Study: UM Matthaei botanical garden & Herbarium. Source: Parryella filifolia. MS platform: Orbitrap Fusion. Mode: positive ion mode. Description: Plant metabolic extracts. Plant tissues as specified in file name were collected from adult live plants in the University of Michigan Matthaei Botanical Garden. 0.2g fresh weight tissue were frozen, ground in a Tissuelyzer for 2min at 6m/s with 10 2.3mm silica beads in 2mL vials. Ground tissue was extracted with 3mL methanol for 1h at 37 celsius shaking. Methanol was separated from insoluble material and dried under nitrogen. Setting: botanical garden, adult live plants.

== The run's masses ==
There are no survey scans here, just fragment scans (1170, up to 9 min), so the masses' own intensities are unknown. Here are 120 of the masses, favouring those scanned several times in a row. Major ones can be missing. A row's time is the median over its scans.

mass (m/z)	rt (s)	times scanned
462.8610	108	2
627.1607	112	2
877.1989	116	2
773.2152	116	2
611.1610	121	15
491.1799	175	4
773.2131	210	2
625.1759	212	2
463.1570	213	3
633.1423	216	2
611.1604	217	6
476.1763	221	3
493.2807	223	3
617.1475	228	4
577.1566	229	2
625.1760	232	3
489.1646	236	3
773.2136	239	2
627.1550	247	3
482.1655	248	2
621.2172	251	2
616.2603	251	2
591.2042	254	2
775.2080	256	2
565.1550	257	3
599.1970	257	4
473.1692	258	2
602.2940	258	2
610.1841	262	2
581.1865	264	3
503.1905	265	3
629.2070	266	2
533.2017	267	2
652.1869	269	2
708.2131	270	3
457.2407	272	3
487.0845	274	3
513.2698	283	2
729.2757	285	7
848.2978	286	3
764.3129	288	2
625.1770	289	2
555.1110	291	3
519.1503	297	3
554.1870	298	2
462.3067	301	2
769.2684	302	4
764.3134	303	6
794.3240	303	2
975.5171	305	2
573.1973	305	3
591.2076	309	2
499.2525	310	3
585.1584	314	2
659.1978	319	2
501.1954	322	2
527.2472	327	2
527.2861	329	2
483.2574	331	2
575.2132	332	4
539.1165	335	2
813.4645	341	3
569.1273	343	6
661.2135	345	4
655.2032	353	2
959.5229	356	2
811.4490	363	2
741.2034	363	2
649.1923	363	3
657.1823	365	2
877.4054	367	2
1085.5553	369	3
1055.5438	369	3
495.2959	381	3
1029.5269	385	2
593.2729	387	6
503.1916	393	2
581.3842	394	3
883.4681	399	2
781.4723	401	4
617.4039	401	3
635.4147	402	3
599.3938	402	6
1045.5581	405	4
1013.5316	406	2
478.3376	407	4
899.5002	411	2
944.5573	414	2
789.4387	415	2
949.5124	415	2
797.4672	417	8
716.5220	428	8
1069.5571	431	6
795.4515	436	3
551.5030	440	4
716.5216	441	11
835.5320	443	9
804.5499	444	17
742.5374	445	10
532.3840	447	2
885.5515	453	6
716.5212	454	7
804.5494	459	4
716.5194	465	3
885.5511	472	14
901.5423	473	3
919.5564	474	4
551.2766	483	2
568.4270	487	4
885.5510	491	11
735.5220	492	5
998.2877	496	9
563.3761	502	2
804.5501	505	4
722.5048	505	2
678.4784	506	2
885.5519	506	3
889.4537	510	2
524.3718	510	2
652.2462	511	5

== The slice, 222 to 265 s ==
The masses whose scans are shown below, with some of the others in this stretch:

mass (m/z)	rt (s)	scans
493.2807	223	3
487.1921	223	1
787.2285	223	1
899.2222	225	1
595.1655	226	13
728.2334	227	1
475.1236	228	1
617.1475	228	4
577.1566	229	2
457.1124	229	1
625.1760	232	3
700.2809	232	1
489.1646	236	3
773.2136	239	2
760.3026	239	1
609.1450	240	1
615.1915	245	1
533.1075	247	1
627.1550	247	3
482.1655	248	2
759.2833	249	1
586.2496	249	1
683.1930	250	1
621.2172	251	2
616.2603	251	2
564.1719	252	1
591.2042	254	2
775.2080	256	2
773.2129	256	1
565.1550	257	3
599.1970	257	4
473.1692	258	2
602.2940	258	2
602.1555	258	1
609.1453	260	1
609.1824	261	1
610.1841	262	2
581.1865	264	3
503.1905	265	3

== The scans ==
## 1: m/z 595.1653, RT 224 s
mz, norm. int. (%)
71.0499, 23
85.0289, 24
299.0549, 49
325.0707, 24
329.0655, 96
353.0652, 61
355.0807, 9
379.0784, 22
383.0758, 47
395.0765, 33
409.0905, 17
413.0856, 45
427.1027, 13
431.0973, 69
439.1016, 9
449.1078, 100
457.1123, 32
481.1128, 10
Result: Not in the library, but it fragments like isovitexin 2''-O-rhamnoside (CC1OC(OC2C(c3c(O)cc4oc(-c5ccc(O)cc5)cc(=O)c4c3O)OC(CO)C(O)C2O)C(O)C(O)C1O) offset by +15.9949 = +O. 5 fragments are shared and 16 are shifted. Formula C27H30O15, [M+H]+. The link is tentative.
Annotated peaks:
  71.0499 = C4H7O+
  85.0289 = C4H5O2+
  299.0549 = C16H11O6+
  325.0707 = C18H13O6+
  329.0655 = C17H13O7+
  353.0652 = C19H13O7+
  383.0758 = C20H15O8+
  413.0856 = C21H17O9+
  431.0973 = C21H19O10+
  449.1078 = C21H21O11+

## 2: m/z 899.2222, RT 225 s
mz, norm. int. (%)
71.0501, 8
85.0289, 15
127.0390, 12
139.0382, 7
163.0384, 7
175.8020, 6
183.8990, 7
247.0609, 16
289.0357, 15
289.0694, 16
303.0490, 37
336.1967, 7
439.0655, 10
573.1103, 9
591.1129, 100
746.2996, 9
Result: Ion C42H43O22+, likely [M+H]+ of C42H42O22; structure open. (p = 0.73). Class: Flavonoids.
Annotated peaks:
  71.0501 = C4H7O+
  85.0289 = C4H5O2+
  127.0390 = C6H7O3+
  139.0382 = C7H7O3+
  163.0384 = C9H7O3+
  247.0609 = C13H11O5+
  289.0357 = C14H9O7+
  289.0694 = C15H13O6+
  303.0490 = C15H11O7+
  439.0655 = C22H15O10+
  573.1103 = C23H25O17+
  591.1129 = C30H23O13+
Candidates for C42H42O22 [M+H]+, with the chance of each:
  CC1OC(OCC2OC(Oc3c(-c4ccc(O)c(O)c4)oc4c(C5c6c(O)cc(O)cc6OC(c6ccc(O)c(O)c6)C5O)c(O)cc(O)c4c3=O)C(O)C(O)C2O)C(O)C(O)C1O (in silico): 0.10
  something else: 0.90

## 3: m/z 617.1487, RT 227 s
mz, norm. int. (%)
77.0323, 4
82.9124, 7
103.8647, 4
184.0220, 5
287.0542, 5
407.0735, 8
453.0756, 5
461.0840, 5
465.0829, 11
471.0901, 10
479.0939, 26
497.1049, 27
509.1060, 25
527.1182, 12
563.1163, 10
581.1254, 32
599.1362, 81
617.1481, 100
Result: [M+Na]+ of C27H30O15, probably Vicenin 2, O=c1cc(-c2ccc(O)cc2)oc2c(C3OC(CO)C(O)C(O)C3O)c(O)c(C3OC(CO)C(O)C(O)C3O)c(O)c12. (p = 0.81). Class: Flavonoids.
Annotated peaks:
  407.0735 = C20H16NaO8+
  465.0829 = C24H17O10+
  471.0901 = C21H20NaO11+
  479.0939 = C23H20NaO10+
  497.1049 = C23H22NaO11+
  599.1362 = C27H28NaO14+
  617.1481 = C27H30NaO15+ (precursor)
Candidates for C27H30O15 [M+Na]+, with the chance of each:
  Vicenin 2, O=c1cc(-c2ccc(O)cc2)oc2c(C3OC(CO)C(O)C(O)C3O)c(O)c(C3OC(CO)C(O)C(O)C3O)c(O)c12: 0.81
  O=c1c(-c2ccc(O)cc2)coc2c(C3OC(CO)C(O)C(O)C3O)c(O)c(C3OC(CO)C(O)C(O)C3O)c(O)c12: 0.04
  something else: 0.15

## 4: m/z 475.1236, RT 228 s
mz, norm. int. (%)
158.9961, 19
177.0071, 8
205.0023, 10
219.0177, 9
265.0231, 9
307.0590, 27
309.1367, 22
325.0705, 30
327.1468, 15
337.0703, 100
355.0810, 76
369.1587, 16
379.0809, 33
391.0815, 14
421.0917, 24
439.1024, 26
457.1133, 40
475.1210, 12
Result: Ion C23H23O11+, likely [M+H]+ of C23H22O11; structure open. (p = 0.94).
Annotated peaks:
  307.0590 = C18H11O5+
  325.0705 = C18H13O6+
  337.0703 = C19H13O6+
  355.0810 = C19H15O7+
  379.0809 = C21H15O7+
  391.0815 = C22H15O7+
  421.0917 = C23H17O8+
  439.1024 = C23H19O9+
  457.1133 = C23H21O10+
  475.1210 = C23H23O11+ (precursor)

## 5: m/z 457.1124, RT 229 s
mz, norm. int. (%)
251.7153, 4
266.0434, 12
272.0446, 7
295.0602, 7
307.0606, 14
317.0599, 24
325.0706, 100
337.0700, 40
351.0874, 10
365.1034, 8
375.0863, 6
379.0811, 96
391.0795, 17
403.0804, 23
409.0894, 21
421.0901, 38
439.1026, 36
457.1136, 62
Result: Elutes with scan 4, and the two masses fit one molecule, C23H22O11, as [M+H]+ there and [M+H-H2O]+ here. That would make the ion C23H21O10+.
Annotated peaks:
  266.0434 = C12H10O7+•
  295.0602 = C17H11O5+
  307.0606 = C18H11O5+
  325.0706 = C18H13O6+
  337.0700 = C19H13O6+
  351.0874 = C20H15O6+
  365.1034 = C21H17O6+
  375.0863 = C22H15O6+
  379.0811 = C21H15O7+
  391.0795 = C22H15O7+
  403.0804 = C23H15O7+
  421.0901 = C23H17O8+
  439.1026 = C23H19O9+
  457.1136 = C23H21O10+ (precursor)

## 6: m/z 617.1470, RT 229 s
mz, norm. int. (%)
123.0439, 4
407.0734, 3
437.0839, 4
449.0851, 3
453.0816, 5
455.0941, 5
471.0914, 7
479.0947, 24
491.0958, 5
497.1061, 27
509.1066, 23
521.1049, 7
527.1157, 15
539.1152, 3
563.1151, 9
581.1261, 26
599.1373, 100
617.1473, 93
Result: [M+Na]+ of C27H30O15, probably Vicenin 2, O=c1cc(-c2ccc(O)cc2)oc2c(C3OC(CO)C(O)C(O)C3O)c(O)c(C3OC(CO)C(O)C(O)C3O)c(O)c12. (p = 0.82).
Annotated peaks:
  453.0816 = C21H18NaO10+
  455.0941 = C21H20NaO10+
  479.0947 = C23H20NaO10+
  527.1157 = C24H24NaO12+
  599.1373 = C27H28NaO14+
  617.1473 = C27H30NaO15+ (precursor)
Candidates for C27H30O15 [M+Na]+, with the chance of each:
  Vicenin 2, O=c1cc(-c2ccc(O)cc2)oc2c(C3OC(CO)C(O)C(O)C3O)c(O)c(C3OC(CO)C(O)C(O)C3O)c(O)c12: 0.82
  O=c1c(-c2ccc(O)cc2)coc2c(C3OC(CO)C(O)C(O)C3O)c(O)c(C3OC(CO)C(O)C(O)C3O)c(O)c12: 0.04
  something else: 0.14

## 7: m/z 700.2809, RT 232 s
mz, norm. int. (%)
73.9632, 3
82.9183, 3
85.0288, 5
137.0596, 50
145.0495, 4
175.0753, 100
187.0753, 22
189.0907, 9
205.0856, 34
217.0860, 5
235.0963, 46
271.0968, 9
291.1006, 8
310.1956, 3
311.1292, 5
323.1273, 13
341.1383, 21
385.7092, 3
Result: Pinoresinol diglucoside, C32H42O16, [M+NH4]+, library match (level 2). SMILES COc1cc(C2OCC3C(c4ccc(OC5OC(CO)C(O)C(O)C5O)c(OC)c4)OCC23)ccc1OC1OC(CO)C(O)C(O)C1O A positional isomer or stereoisomer could give the same spectrum.
Annotated peaks:
  85.0288 = C4H5O2+
  137.0596 = C8H9O2+
  175.0753 = C11H11O2+
  187.0753 = C12H11O2+
  189.0907 = C12H13O2+
  205.0856 = C12H13O3+
  217.0860 = C13H13O3+
  235.0963 = C13H15O4+
  271.0968 = C16H15O4+
  291.1006 = C19H15O3+
  311.1292 = C19H19O4+
  323.1273 = C20H19O4+
  341.1383 = C20H21O5+

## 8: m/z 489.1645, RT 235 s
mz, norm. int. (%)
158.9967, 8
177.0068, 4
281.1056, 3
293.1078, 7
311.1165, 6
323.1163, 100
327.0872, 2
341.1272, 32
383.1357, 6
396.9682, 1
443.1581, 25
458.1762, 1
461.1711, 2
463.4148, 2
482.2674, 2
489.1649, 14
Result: Neutral losses: CH2O2 to 443.1581. Candidate ion formulas, none certain: C19H29N4O9S+ 0.10.

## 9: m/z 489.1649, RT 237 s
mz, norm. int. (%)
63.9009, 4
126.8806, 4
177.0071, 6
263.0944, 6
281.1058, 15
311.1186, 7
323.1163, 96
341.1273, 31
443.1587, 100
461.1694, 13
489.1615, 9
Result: Best ion formula, uncertain: C27H25N2O7+. Another ion of the same compound would help confirm this. (p = 0.51).
Annotated peaks:
  281.1058 = C17H15NO3+•
  311.1186 = C21H15N2O+
  323.1163 = C19H17NO4+•
  341.1273 = C22H17N2O2+
  443.1587 = C26H23N2O5+
  461.1694 = C26H25N2O6+
  489.1615 = C27H25N2O7+ (precursor)

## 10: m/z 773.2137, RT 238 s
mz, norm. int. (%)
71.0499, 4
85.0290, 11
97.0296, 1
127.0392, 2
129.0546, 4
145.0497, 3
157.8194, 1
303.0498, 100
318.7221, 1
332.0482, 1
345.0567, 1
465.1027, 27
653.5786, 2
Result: Ion C33H41O21+, likely [M+H]+ of C33H40O21; structure open. (p = 1.00). Class: Flavonoids.
Annotated peaks:
  71.0499 = C4H7O+
  85.0290 = C4H5O2+
  303.0498 = C15H11O7+
  465.1027 = C21H21O12+
Candidates for C33H40O21 [M+H]+, with the chance of each:
  CC1OC(OC2C(Oc3c(-c4ccc(O)c(O)c4)oc4cc(OC5OC(CO)C(O)C(O)C5O)cc(O)c4c3=O)OC(CO)C(O)C2O)C(O)C(O)C1O: 0.08
  CC1OC(OCC2OC(Oc3c(-c4ccc(O)cc4)oc4cc(O)c(OC5OC(CO)C(O)C(O)C5O)c(O)c4c3=O)C(O)C(O)C2O)C(O)C(O)C1O: 0.04
  CC1OC(OCC2OC(Oc3cc(O)c4c(=O)c(OC5OC(CO)C(O)C(O)C5O)c(-c5ccc(O)c(O)c5)oc4c3)C(O)C(O)C2O)C(O)C(O)C1O: 0.03
  something else: 0.85

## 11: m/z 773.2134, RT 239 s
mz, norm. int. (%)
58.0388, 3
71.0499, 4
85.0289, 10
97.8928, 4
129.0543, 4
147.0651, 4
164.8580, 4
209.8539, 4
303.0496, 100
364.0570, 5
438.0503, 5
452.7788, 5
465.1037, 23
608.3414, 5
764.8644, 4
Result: Ion C33H41O21+, likely [M+H]+ of C33H40O21; structure open. (p = 0.98).
Annotated peaks:
  85.0289 = C4H5O2+
  129.0543 = C6H9O3+
  303.0496 = C15H11O7+
  465.1037 = C21H21O12+
Candidates for C33H40O21 [M+H]+, with the chance of each:
  CC1OC(OC2C(Oc3c(-c4ccc(O)c(O)c4)oc4cc(OC5OC(CO)C(O)C(O)C5O)cc(O)c4c3=O)OC(CO)C(O)C2O)C(O)C(O)C1O: 0.08
  CC1OC(OCC2OC(Oc3c(-c4ccc(O)cc4)oc4cc(O)c(OC5OC(CO)C(O)C(O)C5O)c(O)c4c3=O)C(O)C(O)C2O)C(O)C(O)C1O: 0.04
  CC1OC(OCC2OC(Oc3cc(O)c4c(=O)c(OC5OC(CO)C(O)C(O)C5O)c(-c5ccc(O)c(O)c5)oc4c3)C(O)C(O)C2O)C(O)C(O)C1O: 0.03
  something else: 0.85

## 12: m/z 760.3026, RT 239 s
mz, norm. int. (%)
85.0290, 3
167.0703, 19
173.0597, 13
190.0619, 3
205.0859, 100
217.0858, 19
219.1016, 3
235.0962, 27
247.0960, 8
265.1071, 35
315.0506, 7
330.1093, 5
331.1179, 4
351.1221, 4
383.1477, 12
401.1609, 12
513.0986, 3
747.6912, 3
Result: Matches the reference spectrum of Eleutheroside E. Formula C34H46O18, ion [M+NH4]+, structure COc1cc(C2OCC3C(c4cc(OC)c(OC5OC(CO)C(O)C(O)C5O)c(OC)c4)OCC23)cc(OC)c1OC1OC(CO)C(O)C(O)C1O. Stereochemistry is not determined.
Annotated peaks:
  167.0703 = C9H11O3+
  173.0597 = C11H9O2+
  205.0859 = C12H13O3+
  217.0858 = C13H13O3+
  219.1016 = C13H15O3+
  235.0962 = C13H15O4+
  247.0960 = C14H15O4+
  265.1071 = C14H17O5+
  331.1179 = C18H19O6+
  351.1221 = C21H19O5+
  383.1477 = C22H23O6+
  401.1609 = C22H25O7+

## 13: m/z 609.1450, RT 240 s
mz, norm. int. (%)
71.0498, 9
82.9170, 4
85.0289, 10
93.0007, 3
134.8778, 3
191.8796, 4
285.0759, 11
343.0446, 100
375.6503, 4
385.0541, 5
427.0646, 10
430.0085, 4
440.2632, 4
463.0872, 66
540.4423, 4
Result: Ion C27H29O16+, likely [M+H]+ of C27H28O16; structure open. (p = 0.81).
Annotated peaks:
  71.0498 = C4H7O+
  85.0289 = C4H5O2+
  285.0759 = C16H13O5+
  343.0446 = C17H11O8+
  385.0541 = C19H13O9+
  427.0646 = C21H15O10+
  463.0872 = C21H19O12+

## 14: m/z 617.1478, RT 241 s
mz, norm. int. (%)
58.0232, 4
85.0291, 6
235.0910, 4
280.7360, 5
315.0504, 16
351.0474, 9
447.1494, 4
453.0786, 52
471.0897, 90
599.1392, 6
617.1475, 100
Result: Likely 2''-O-rhamnosylisoorietin, CC1OC(OC2C(c3c(O)cc4oc(-c5ccc(O)c(O)c5)cc(=O)c4c3O)OC(CO)C(O)C2O)C(O)C(O)C1O or a close isomer (C27H30O15, [M+Na]+). (p = 0.86).
Annotated peaks:
  85.0291 = C4H5O2+
  315.0504 = C16H11O7+
  351.0474 = C17H12NaO7+
  453.0786 = C21H18NaO10+
  471.0897 = C21H20NaO11+
  599.1392 = C27H28NaO14+
  617.1475 = C27H30NaO15+ (precursor)
Candidates for C27H30O15 [M+Na]+, with the chance of each:
  2''-O-rhamnosylisoorietin, CC1OC(OC2C(c3c(O)cc4oc(-c5ccc(O)c(O)c5)cc(=O)c4c3O)OC(CO)C(O)C2O)C(O)C(O)C1O: 0.26
  Orientin 2''-O-rhamnoside, CC1OC(OC2C(c3c(O)cc(O)c4c(=O)cc(-c5ccc(O)c(O)c5)oc34)OC(CO)C(O)C2O)C(O)C(O)C1O: 0.06
  CC1OC(OC2C(c3c(O)cc(O)c4c(=O)c(O)c(-c5ccc(O)cc5)oc34)OC(CO)C(O)C2O)C(O)C(O)C1O: 0.03
  something else: 0.65

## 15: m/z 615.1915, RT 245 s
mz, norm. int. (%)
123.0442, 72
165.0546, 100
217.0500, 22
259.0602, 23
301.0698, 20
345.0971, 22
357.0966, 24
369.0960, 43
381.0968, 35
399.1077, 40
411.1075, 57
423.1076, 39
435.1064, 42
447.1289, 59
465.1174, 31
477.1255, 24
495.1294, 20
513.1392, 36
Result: Ion C27H35O16+, likely [M+H]+ of C27H34O16; structure open. (p = 0.99).
Annotated peaks:
  123.0442 = C7H7O2+
  165.0546 = C9H9O3+
  217.0500 = C12H9O4+
  259.0602 = C14H11O5+
  301.0698 = C16H13O6+
  345.0971 = C18H17O7+
  357.0966 = C19H17O7+
  435.1064 = C24H19O8+
  447.1289 = C22H23O10+
  465.1174 = C25H21O9+
  477.1255 = C19H25O14+
  495.1294 = C26H23O10+
  513.1392 = C26H25O11+
Candidates for C27H34O16 [M+H]+, with the chance of each:
  O=C(CCc1ccc(O)c(O)c1)c1c(O)c(C2OC(CO)C(O)C(O)C2O)c(O)c(C2OC(CO)C(O)C(O)C2O)c1O (in silico): 0.13
  OCC1OC(c2c(O)c3c(c(C4OC(CO)C(O)C(O)C4O)c2O)OC(c2ccc(O)c(O)c2)C(O)C3)C(O)C(O)C1O: 0.10
  something else: 0.77

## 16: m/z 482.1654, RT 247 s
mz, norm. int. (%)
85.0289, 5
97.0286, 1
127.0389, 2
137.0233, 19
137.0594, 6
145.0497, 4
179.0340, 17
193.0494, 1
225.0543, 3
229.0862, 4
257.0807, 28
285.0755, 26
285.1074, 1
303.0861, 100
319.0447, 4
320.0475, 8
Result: Ion C22H28NO11+, likely [M+NH4]+ of C22H24O11; structure open. (p = 1.00).
Annotated peaks:
  85.0289 = C4H5O2+
  137.0233 = C7H5O3+
  137.0594 = C8H9O2+
  179.0340 = C9H7O4+
  229.0862 = C14H13O3+
  257.0807 = C15H13O4+
  285.0755 = C16H13O5+
  303.0861 = C16H15O6+

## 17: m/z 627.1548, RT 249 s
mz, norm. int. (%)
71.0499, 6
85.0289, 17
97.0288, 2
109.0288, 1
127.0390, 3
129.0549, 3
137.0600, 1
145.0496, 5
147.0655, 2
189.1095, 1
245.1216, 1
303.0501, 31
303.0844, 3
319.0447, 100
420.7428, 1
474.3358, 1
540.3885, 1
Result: Ion formula C27H31O17+; adduct and structure open. (p = 1.00). Class: Flavonoids.
Annotated peaks:
  71.0499 = C4H7O+
  85.0289 = C4H5O2+
  145.0496 = C6H9O4+
  303.0501 = C15H11O7+
  319.0447 = C15H11O8+

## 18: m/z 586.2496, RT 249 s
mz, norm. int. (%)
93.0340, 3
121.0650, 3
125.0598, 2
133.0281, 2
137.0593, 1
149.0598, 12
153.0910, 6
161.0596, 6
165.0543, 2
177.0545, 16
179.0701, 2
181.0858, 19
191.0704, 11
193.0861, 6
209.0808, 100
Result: [M+NH4]+ of C27H36O13; a weak lead is Citrusin B, COc1cc(C(O)C(CO)Oc2c(OC)cc(C=CCO)cc2OC)ccc1OC1OC(CO)C(O)C(O)C1O or something close to it. (p = 0.52).
Annotated peaks:
  149.0598 = C9H9O2+
  153.0910 = C9H13O2+
  161.0596 = C10H9O2+
  177.0545 = C10H9O3+
  181.0858 = C10H13O3+
  191.0704 = C11H11O3+
  193.0861 = C11H13O3+
  209.0808 = C11H13O4+
Candidates for C27H36O13 [M+NH4]+, with the chance of each:
  Citrusin B, COc1cc(C(O)C(CO)Oc2c(OC)cc(C=CCO)cc2OC)ccc1OC1OC(CO)C(O)C(O)C1O: 0.30
  Guaiacylglycerol beta-sinapyl ether 7-O-glucoside, COc1cc(C(OC2OC(CO)C(O)C(O)C2O)C(CO)Oc2c(OC)cc(C=CCO)cc2OC)ccc1O: 0.11
  COc1cc(C(O)C(CO)Oc2c(OC)cc(C=CCOC3OC(CO)C(O)C(O)C3O)cc2OC)ccc1O: 0.03
  something else: 0.56

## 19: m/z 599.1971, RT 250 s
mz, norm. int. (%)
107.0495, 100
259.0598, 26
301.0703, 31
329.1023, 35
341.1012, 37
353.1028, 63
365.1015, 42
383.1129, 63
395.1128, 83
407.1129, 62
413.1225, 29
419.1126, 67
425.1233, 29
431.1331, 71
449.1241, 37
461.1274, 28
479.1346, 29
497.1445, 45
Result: [M+H]+ of C27H34O15, probably Phloretin + C-Hex, C-Hex, O=C(CCc1ccc(O)cc1)c1c(O)c(C2OC(CO)C(O)C(O)C2O)c(O)c(C2OC(CO)C(O)C(O)C2O)c1O. (p = 0.75). Class: Linear 1,3-diarylpropanoids.
Annotated peaks:
  107.0495 = C7H7O+ hydroxybenzyl
  259.0598 = C14H11O5+
  301.0703 = C16H13O6+
  329.1023 = C18H17O6+
  341.1012 = C19H17O6+
  419.1126 = C24H19O7+
  431.1331 = C22H23O9+
  449.1241 = C25H21O8+
  461.1274 = C19H25O13+
  479.1346 = C26H23O9+
  497.1445 = C26H25O10+
Candidates for C27H34O15 [M+H]+, with the chance of each:
  Phloretin + C-Hex, C-Hex, O=C(CCc1ccc(O)cc1)c1c(O)c(C2OC(CO)C(O)C(O)C2O)c(O)c(C2OC(CO)C(O)C(O)C2O)c1O: 0.75
  O=C(CCc1cc(C2OC(CO)C(O)C(O)C2O)c(O)c(C2OC(CO)C(O)C(O)C2O)c1)c1c(O)cc(O)cc1O: 0.04
  something else: 0.21

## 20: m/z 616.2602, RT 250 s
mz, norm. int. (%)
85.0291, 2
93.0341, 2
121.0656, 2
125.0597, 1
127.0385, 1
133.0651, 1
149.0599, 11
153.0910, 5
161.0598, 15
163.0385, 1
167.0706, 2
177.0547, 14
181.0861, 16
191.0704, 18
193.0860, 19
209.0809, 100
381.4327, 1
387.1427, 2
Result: [M+NH4]+ of C28H38O14; a weak lead is COc1cc(C=CCO)cc(OC)c1OC(CO)C(O)c1cc(OC)c(OC2OC(CO)C(O)C(O)C2O)c(OC)c1 or something close to it. (p = 0.52).
Annotated peaks:
  149.0599 = C9H9O2+
  153.0910 = C9H13O2+
  161.0598 = C10H9O2+
  177.0547 = C10H9O3+
  181.0861 = C10H13O3+
  191.0704 = C11H11O3+
  193.0860 = C11H13O3+
  209.0809 = C11H13O4+
Candidates for C28H38O14 [M+NH4]+, with the chance of each:
  COc1cc(C=CCO)cc(OC)c1OC(CO)C(O)c1cc(OC)c(OC2OC(CO)C(O)C(O)C2O)c(OC)c1: 0.11
  COc1cc(C(O)C(COC2OC(CO)C(O)C(O)C2O)Oc2c(OC)cc(C=CCO)cc2OC)cc(OC)c1O: 0.09
  COc1cc(C(O)C(CO)Oc2c(OC)cc(C=CCOC3OC(CO)C(O)C(O)C3O)cc2OC)cc(OC)c1O: 0.04
  COc1cc(C(O)C(COC2C(O)OC(CO)C(O)C2O)Oc2c(OC)cc(C=CCO)cc2OC)cc(OC)c1O: 0.03
  something else: 0.73

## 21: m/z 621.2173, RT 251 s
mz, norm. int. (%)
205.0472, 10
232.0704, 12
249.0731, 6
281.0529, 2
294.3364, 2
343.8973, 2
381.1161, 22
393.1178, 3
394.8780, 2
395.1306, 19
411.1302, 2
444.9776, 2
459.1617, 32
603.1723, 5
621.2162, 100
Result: Appears at about the same time as scan 20, and together they fit one molecule, C28H38O14, as [M+NH4]+ there and [M+Na]+ here. The ion is then C28H38NaO14+.
Annotated peaks:
  205.0472 = C9H10NaO4+
  232.0704 = C11H13NaO4+•
  249.0731 = C11H14NaO5+
  381.1161 = C16H22NaO9+
  395.1306 = C17H24NaO9+
  411.1302 = C19H23O10+
  459.1617 = C22H28NaO9+
  621.2162 = C28H38NaO14+ (precursor)
Candidates for C28H38O14 [M+Na]+, with the chance of each:
  COc1cc(C=CCO)cc(OC)c1OC(CO)C(O)c1cc(OC)c(OC2OC(CO)C(O)C(O)C2O)c(OC)c1: 0.44
  COc1cc(C(O)C(COC2OC(CO)C(O)C(O)C2O)Oc2c(OC)cc(CC=CO)cc2OC)cc(OC)c1O: 0.04
  COc1cc(OC(CO)C(O)c2cc(OC)c(OC3OC(CO)C(O)C(O)C3O)c(OC)c2)c(OC)cc1C=CCO: 0.04
  something else: 0.48

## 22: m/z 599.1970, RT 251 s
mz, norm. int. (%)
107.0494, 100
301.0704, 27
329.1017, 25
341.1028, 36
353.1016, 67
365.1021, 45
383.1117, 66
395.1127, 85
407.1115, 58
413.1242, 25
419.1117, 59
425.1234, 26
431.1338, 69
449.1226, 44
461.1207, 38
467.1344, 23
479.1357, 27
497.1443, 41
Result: [M+H]+ of C27H34O15, probably Phloretin + C-Hex, C-Hex, O=C(CCc1ccc(O)cc1)c1c(O)c(C2OC(CO)C(O)C(O)C2O)c(O)c(C2OC(CO)C(O)C(O)C2O)c1O. (p = 0.74). Class: Linear 1,3-diarylpropanoids.
Annotated peaks:
  107.0494 = C7H7O+ hydroxybenzyl
  301.0704 = C16H13O6+
  329.1017 = C18H17O6+
  341.1028 = C19H17O6+
  419.1117 = C24H19O7+
  431.1338 = C22H23O9+
  449.1226 = C25H21O8+
  467.1344 = C25H23O9+
  479.1357 = C26H23O9+
  497.1443 = C26H25O10+
Candidates for C27H34O15 [M+H]+, with the chance of each:
  Phloretin + C-Hex, C-Hex, O=C(CCc1ccc(O)cc1)c1c(O)c(C2OC(CO)C(O)C(O)C2O)c(O)c(C2OC(CO)C(O)C(O)C2O)c1O: 0.74
  O=C(CCc1cc(C2OC(CO)C(O)C(O)C2O)c(O)c(C2OC(CO)C(O)C(O)C2O)c1)c1c(O)cc(O)cc1O: 0.04
  something else: 0.22

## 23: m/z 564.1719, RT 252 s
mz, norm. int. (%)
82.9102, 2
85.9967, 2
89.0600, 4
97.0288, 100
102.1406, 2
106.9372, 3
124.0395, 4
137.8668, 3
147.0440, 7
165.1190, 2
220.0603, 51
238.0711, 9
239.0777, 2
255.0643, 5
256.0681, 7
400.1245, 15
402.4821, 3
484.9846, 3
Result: Ion formula C26H30NO13+; adduct and structure open. (p = 0.98).
Annotated peaks:
  89.0600 = C4H9O2+
  97.0288 = C5H5O2+
  147.0440 = C9H7O2+
  220.0603 = C11H10NO4+
  238.0711 = C11H12NO5+
  255.0643 = C15H11O4+
  400.1245 = C17H22NO10+
Candidates for C26H29NO13 [M+H]+, with the chance of each:
  O=C(O)C=Cc1ccc(OC2OC(CO)C(O)C(O)C2OC2OCC(O)(COC(=O)c3cccnc3)C2O)cc1 (in silico): 0.11
  something else: 0.89

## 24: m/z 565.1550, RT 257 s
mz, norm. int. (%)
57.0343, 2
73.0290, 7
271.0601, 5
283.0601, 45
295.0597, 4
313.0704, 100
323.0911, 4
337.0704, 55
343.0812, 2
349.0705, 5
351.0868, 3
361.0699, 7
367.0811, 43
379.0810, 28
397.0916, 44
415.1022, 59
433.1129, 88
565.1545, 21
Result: Ion C26H29O14+, likely [M+H]+ of C26H28O14; structure open. (p = 0.99).
Annotated peaks:
  73.0290 = C3H5O2+
  271.0601 = C15H11O5+
  283.0601 = C16H11O5+
  295.0597 = C17H11O5+
  313.0704 = C17H13O6+
  337.0704 = C19H13O6+
  367.0811 = C20H15O7+
  397.0916 = C21H17O8+
  415.1022 = C21H19O9+
  433.1129 = C21H21O10+
  565.1545 = C26H29O14+ (precursor)
Candidates for C26H28O14 [M+H]+, with the chance of each:
  O=c1cc(-c2ccc(O)cc2)oc2c(C3OC(CO)C(O)C(O)C3OC3OCC(O)C(O)C3O)c(O)cc(O)c12: 0.34
  Isovitexin 2''-O-arabinoside, O=c1cc(-c2ccc(O)cc2)oc2cc(O)c(C3OC(CO)C(O)C(O)C3OC3OCC(O)C(O)C3O)c(O)c12: 0.13
  something else: 0.53

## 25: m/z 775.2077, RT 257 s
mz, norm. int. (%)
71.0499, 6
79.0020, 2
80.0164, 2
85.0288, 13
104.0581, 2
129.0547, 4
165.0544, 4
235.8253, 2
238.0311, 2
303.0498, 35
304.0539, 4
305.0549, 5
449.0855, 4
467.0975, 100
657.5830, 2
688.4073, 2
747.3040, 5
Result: Ion C36H39O19+, likely [M+H]+ of C36H38O19; structure open. (p = 0.89).
Annotated peaks:
  71.0499 = C4H7O+
  85.0288 = C4H5O2+
  165.0544 = C9H9O3+
  303.0498 = C15H11O7+
  449.0855 = C24H17O9+
  467.0975 = C24H19O10+

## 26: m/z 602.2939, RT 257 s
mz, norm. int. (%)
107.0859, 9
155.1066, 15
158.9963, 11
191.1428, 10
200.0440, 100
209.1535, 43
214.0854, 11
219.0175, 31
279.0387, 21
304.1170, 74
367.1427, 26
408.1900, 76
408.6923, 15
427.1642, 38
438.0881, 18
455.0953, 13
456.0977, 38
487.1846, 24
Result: Small ions: 107.0859 C8H11+.

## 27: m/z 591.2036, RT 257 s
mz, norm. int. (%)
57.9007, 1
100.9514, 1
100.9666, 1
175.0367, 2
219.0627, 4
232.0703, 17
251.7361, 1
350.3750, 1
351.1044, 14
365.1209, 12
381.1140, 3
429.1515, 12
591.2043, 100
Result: Appears at about the same time as scan 18, and the two masses fit one molecule, C27H36O13, as [M+NH4]+ there and [M+Na]+ here. [M+Na]+ of C27H36O13; a weak lead is Citrusin B, COc1cc(C(O)C(CO)Oc2c(OC)cc(C=CCO)cc2OC)ccc1OC1OC(CO)C(O)C(O)C1O or something close to it. (p = 0.60). Class: Lignan glycosides.
Annotated peaks:
  175.0367 = C8H8NaO3+
  219.0627 = C10H12NaO4+
  232.0703 = C11H13NaO4+•
  351.1044 = C15H20NaO8+
  365.1209 = C16H22NaO8+
  381.1140 = C16H22NaO9+
  429.1515 = C21H26NaO8+
  591.2043 = C27H36NaO13+ (precursor)

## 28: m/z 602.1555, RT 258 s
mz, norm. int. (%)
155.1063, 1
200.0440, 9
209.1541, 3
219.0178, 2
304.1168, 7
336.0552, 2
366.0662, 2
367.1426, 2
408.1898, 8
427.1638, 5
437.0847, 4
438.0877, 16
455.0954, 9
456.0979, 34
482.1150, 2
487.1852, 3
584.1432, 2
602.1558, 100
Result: Ion formula C27H30NaO14+; adduct and structure open. What was isolated is the M+1 isotope of that ion.

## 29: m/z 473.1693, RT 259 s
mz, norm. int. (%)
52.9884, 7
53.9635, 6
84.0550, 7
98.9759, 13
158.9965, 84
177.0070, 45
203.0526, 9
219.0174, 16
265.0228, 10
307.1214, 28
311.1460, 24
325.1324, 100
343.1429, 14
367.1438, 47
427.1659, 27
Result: Neutral losses: CH2O2 to 427.1659. Small ions: 84.0550 C3H6N3+. Candidate ion formulas, none certain: C19H29N4O8S+ 0.11.

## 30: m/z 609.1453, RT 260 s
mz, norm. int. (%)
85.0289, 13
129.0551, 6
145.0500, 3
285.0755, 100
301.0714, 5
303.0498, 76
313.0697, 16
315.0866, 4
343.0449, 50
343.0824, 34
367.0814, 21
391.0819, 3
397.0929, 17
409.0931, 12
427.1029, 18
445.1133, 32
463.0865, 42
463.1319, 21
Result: Ion formula C27H29O16+; adduct and structure open. (p = 0.97).
Annotated peaks:
  85.0289 = C4H5O2+
  129.0551 = C6H9O3+
  285.0755 = C16H13O5+
  301.0714 = C16H13O6+
  303.0498 = C15H11O7+
  313.0697 = C17H13O6+
  343.0449 = C17H11O8+
  343.0824 = C18H15O7+
  367.0814 = C20H15O7+
  397.0929 = C21H17O8+
  409.0931 = C22H17O8+
  427.1029 = C22H19O9+
  445.1133 = C22H21O10+
  463.0865 = C21H19O12+

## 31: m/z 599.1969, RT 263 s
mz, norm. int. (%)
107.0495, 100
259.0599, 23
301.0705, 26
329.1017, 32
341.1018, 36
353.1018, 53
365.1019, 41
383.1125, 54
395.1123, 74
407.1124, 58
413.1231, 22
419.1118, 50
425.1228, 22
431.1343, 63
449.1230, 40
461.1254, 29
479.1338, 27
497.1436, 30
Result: [M+H]+ of C27H34O15; best candidate, uncertain: Phloretin + C-Hex, C-Hex, O=C(CCc1ccc(O)cc1)c1c(O)c(C2OC(CO)C(O)C(O)C2O)c(O)c(C2OC(CO)C(O)C(O)C2O)c1O. (p = 0.52). Class: Linear 1,3-diarylpropanoids.
Annotated peaks:
  107.0495 = C7H7O+
  259.0599 = C14H11O5+
  301.0705 = C16H13O6+
  329.1017 = C18H17O6+
  341.1018 = C19H17O6+
  419.1118 = C24H19O7+
  431.1343 = C22H23O9+
  449.1230 = C25H21O8+
  479.1338 = C26H23O9+
  497.1436 = C26H25O10+
Candidates for C27H34O15 [M+H]+, with the chance of each:
  Phloretin + C-Hex, C-Hex, O=C(CCc1ccc(O)cc1)c1c(O)c(C2OC(CO)C(O)C(O)C2O)c(O)c(C2OC(CO)C(O)C(O)C2O)c1O: 0.52
  O=C(CCc1cc(C2OC(CO)C(O)C(O)C2O)c(O)c(C2OC(CO)C(O)C(O)C2O)c1)c1c(O)cc(O)cc1O: 0.03
  something else: 0.45

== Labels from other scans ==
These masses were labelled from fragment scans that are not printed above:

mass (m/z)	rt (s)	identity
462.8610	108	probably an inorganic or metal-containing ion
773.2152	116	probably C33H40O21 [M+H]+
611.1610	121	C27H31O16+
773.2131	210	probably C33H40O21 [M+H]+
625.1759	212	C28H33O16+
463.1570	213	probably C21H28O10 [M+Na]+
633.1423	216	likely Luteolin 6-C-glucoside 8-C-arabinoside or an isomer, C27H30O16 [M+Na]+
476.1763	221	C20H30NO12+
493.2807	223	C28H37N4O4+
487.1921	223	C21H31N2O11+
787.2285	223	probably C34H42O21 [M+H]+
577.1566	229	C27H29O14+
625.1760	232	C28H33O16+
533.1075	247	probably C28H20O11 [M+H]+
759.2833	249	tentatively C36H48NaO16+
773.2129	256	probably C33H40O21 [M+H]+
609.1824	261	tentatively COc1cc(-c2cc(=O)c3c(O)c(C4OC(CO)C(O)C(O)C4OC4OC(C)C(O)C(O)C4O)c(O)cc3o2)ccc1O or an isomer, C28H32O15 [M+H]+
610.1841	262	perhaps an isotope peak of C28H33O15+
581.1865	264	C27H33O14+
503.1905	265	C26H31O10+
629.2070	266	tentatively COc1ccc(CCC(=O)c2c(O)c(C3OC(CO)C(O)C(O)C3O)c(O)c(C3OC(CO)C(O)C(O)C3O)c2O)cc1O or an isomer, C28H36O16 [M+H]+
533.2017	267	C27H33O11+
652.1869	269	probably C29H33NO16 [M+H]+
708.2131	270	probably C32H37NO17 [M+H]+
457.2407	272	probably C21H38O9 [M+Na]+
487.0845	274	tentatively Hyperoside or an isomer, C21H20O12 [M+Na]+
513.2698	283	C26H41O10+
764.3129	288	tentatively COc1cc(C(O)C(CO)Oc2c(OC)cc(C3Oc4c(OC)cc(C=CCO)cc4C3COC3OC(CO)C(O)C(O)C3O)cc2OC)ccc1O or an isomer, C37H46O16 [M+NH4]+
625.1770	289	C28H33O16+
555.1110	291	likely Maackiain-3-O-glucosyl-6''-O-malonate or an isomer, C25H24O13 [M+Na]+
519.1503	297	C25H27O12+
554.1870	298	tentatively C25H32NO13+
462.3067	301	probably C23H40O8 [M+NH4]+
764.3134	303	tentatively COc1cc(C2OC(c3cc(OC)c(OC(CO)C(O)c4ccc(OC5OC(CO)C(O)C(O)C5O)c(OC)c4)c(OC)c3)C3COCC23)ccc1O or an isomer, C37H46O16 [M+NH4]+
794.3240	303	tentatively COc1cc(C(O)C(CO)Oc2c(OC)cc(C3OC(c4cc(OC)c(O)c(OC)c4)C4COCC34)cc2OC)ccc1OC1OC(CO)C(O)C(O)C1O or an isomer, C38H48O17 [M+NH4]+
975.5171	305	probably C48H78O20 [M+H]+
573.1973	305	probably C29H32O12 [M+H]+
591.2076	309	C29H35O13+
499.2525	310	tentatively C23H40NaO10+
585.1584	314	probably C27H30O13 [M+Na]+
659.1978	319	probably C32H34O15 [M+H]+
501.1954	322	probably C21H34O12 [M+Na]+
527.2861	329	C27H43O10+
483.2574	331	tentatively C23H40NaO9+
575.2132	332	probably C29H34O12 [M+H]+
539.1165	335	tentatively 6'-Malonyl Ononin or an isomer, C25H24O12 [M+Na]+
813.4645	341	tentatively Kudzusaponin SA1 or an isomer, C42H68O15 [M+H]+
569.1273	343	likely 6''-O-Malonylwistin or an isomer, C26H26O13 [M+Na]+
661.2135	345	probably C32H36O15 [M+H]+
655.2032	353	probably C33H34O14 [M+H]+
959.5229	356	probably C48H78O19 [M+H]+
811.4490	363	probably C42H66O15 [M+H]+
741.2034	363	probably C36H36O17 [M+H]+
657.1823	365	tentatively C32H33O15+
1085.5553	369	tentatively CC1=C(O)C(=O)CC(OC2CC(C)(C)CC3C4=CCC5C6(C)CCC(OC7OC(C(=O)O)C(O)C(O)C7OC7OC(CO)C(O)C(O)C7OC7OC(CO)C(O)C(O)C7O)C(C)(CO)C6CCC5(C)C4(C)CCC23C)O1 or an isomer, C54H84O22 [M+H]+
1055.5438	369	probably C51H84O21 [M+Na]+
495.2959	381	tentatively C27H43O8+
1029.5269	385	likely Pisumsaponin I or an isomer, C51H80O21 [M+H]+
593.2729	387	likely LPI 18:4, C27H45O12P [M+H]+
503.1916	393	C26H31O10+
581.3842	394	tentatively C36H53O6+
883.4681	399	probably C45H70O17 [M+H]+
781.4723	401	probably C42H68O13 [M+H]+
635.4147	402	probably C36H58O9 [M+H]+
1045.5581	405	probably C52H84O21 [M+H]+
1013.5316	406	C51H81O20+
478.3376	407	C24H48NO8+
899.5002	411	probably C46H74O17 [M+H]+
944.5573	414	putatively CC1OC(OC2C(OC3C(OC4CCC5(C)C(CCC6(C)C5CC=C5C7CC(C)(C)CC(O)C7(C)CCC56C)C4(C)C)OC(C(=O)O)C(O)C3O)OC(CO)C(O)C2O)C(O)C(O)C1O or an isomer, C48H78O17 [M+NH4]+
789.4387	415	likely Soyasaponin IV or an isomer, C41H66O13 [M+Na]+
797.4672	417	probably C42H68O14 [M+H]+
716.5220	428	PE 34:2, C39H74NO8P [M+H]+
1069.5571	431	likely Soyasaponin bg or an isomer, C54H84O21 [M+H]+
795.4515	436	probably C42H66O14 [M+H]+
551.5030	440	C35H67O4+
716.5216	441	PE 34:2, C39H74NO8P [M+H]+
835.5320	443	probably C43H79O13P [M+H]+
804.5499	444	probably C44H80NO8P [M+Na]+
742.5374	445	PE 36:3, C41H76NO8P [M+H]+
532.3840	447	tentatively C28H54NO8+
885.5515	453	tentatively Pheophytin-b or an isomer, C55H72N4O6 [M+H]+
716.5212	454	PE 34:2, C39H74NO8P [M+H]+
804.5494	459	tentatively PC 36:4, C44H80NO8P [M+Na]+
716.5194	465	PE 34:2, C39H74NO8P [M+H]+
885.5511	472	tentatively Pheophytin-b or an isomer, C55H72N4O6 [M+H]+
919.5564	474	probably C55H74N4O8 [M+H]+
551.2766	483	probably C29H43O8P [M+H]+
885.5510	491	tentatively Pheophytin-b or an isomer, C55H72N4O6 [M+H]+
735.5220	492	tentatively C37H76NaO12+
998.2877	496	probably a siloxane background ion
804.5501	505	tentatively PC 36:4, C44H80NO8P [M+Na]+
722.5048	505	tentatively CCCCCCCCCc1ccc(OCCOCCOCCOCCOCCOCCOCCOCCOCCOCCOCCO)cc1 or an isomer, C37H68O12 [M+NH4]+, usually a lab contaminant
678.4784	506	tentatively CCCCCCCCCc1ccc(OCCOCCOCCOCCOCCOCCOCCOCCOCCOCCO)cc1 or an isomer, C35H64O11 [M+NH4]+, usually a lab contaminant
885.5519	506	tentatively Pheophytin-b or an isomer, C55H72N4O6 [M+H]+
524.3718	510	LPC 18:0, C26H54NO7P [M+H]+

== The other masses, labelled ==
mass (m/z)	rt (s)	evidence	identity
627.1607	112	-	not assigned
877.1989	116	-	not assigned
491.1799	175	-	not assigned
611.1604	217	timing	probably [M+H]+ of the molecule that gives 633.1423 (likely Luteolin 6-C-glucoside 8-C-arabinoside or an isomer)
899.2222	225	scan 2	probably C42H42O22 [M+H]+
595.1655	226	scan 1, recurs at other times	probably C27H30O15 [M+H]+ (perhaps background, or a peak's tail)
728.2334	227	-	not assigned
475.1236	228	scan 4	probably C23H22O11 [M+H]+
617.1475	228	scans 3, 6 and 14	likely Vicenin 2, C27H30O15 [M+Na]+
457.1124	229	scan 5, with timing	probably [M+H-H2O]+ of the molecule that gives 475.1236 (C23H22O11)
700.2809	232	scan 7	putatively Pinoresinol diglucoside or an isomer, C32H42O16 [M+NH4]+
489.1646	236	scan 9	tentatively C27H25N2O7+
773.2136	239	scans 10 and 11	probably C33H40O21 [M+H]+
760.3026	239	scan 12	putatively Eleutheroside E or an isomer, C34H46O18 [M+NH4]+
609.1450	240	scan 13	probably C27H28O16 [M+H]+
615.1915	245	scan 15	probably C27H34O16 [M+H]+
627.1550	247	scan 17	C27H31O17+
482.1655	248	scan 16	probably C22H24O11 [M+NH4]+
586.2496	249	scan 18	tentatively Citrusin B or an isomer, C27H36O13 [M+NH4]+
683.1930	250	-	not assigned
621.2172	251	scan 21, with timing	probably [M+Na]+ of the molecule that gives 616.2603 (C28H38O14)
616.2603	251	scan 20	tentatively COc1cc(C=CCO)cc(OC)c1OC(CO)C(O)c1cc(OC)c(OC2OC(CO)C(O)C(O)C2O)c(OC)c1 or an isomer, C28H38O14 [M+NH4]+
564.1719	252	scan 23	C26H30NO13+
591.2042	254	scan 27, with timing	probably [M+Na]+ of the molecule that gives 586.2496 (tentatively Citrusin B or an isomer)
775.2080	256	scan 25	probably C36H38O19 [M+H]+
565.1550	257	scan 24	probably C26H28O14 [M+H]+
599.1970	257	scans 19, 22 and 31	likely Phloretin + C-Hex, C-Hex, C27H34O15 [M+H]+
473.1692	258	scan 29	not assigned
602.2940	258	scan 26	not assigned
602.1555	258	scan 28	perhaps an isotope peak of C27H30NaO14+
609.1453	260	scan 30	C27H29O16+
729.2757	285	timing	probably [M+H-H2O]+ of the molecule that gives 764.3129 (C37H46O16)
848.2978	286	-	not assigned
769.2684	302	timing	probably [M+Na]+ of the molecule that gives 764.3134 (C37H46O16)
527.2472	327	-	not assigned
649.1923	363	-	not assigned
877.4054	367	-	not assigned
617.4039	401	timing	probably [M+H-H2O]+ of the molecule that gives 635.4147 (C36H58O9)
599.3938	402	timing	probably [M+H-2H2O]+ of the molecule that gives 635.4147 (C36H58O9)
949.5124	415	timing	probably [M+Na]+ of the molecule that gives 944.5573 (C48H78O17)
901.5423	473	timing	probably [M+H-H2O]+ of the molecule that gives 919.5564 (C55H74N4O8)
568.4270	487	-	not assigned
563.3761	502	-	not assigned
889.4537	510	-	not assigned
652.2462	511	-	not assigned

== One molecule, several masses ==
- At 216 s, 2 masses probably come from one molecule, likely Luteolin 6-C-glucoside 8-C-arabinoside or an isomer (C27H30O16): 633.1423 [M+Na]+ and 611.1604 [M+H]+.
- At 228 s, 2 masses probably come from one molecule, C23H22O11: 475.1236 [M+H]+ and 457.1124 [M+H-H2O]+.
- At 249 s, 2 masses probably come from one molecule, tentatively Citrusin B or an isomer (C27H36O13): 586.2496 [M+NH4]+ and 591.2042 [M+Na]+.
- At 251 s, 2 masses probably come from one molecule, tentatively COc1cc(C=CCO)cc(OC)c1OC(CO)C(O)c1cc(OC)c(OC2OC(CO)C(O)C(O)C2O)c(OC)c1 or an isomer (C28H38O14): 616.2603 [M+NH4]+ and 621.2172 [M+Na]+.
- At 288 s, 2 masses probably come from one molecule, tentatively COc1cc(C(O)C(CO)Oc2c(OC)cc(C3Oc4c(OC)cc(C=CCO)cc4C3COC3OC(CO)C(O)C(O)C3O)cc2OC)ccc1O or an isomer (C37H46O16): 764.3129 [M+NH4]+ and 729.2757 [M+H-H2O]+.
- At 303 s, 2 masses probably come from one molecule, tentatively COc1cc(C2OC(c3cc(OC)c(OC(CO)C(O)c4ccc(OC5OC(CO)C(O)C(O)C5O)c(OC)c4)c(OC)c3)C3COCC23)ccc1O or an isomer (C37H46O16): 764.3134 [M+NH4]+ and 769.2684 [M+Na]+.
- At 402 s, 3 masses probably come from one molecule, C36H58O9: 635.4147 [M+H]+, 617.4039 [M+H-H2O]+ and 599.3938 [M+H-2H2O]+.
- At 414 s, 2 masses probably come from one molecule, putatively CC1OC(OC2C(OC3C(OC4CCC5(C)C(CCC6(C)C5CC=C5C7CC(C)(C)CC(O)C7(C)CCC56C)C4(C)C)OC(C(=O)O)C(O)C3O)OC(CO)C(O)C2O)C(O)C(O)C1O or an isomer (C48H78O17): 944.5573 [M+NH4]+ and 949.5124 [M+Na]+.
- At 474 s, 2 masses probably come from one molecule, C55H74N4O8: 919.5564 [M+H]+ and 901.5423 [M+H-H2O]+.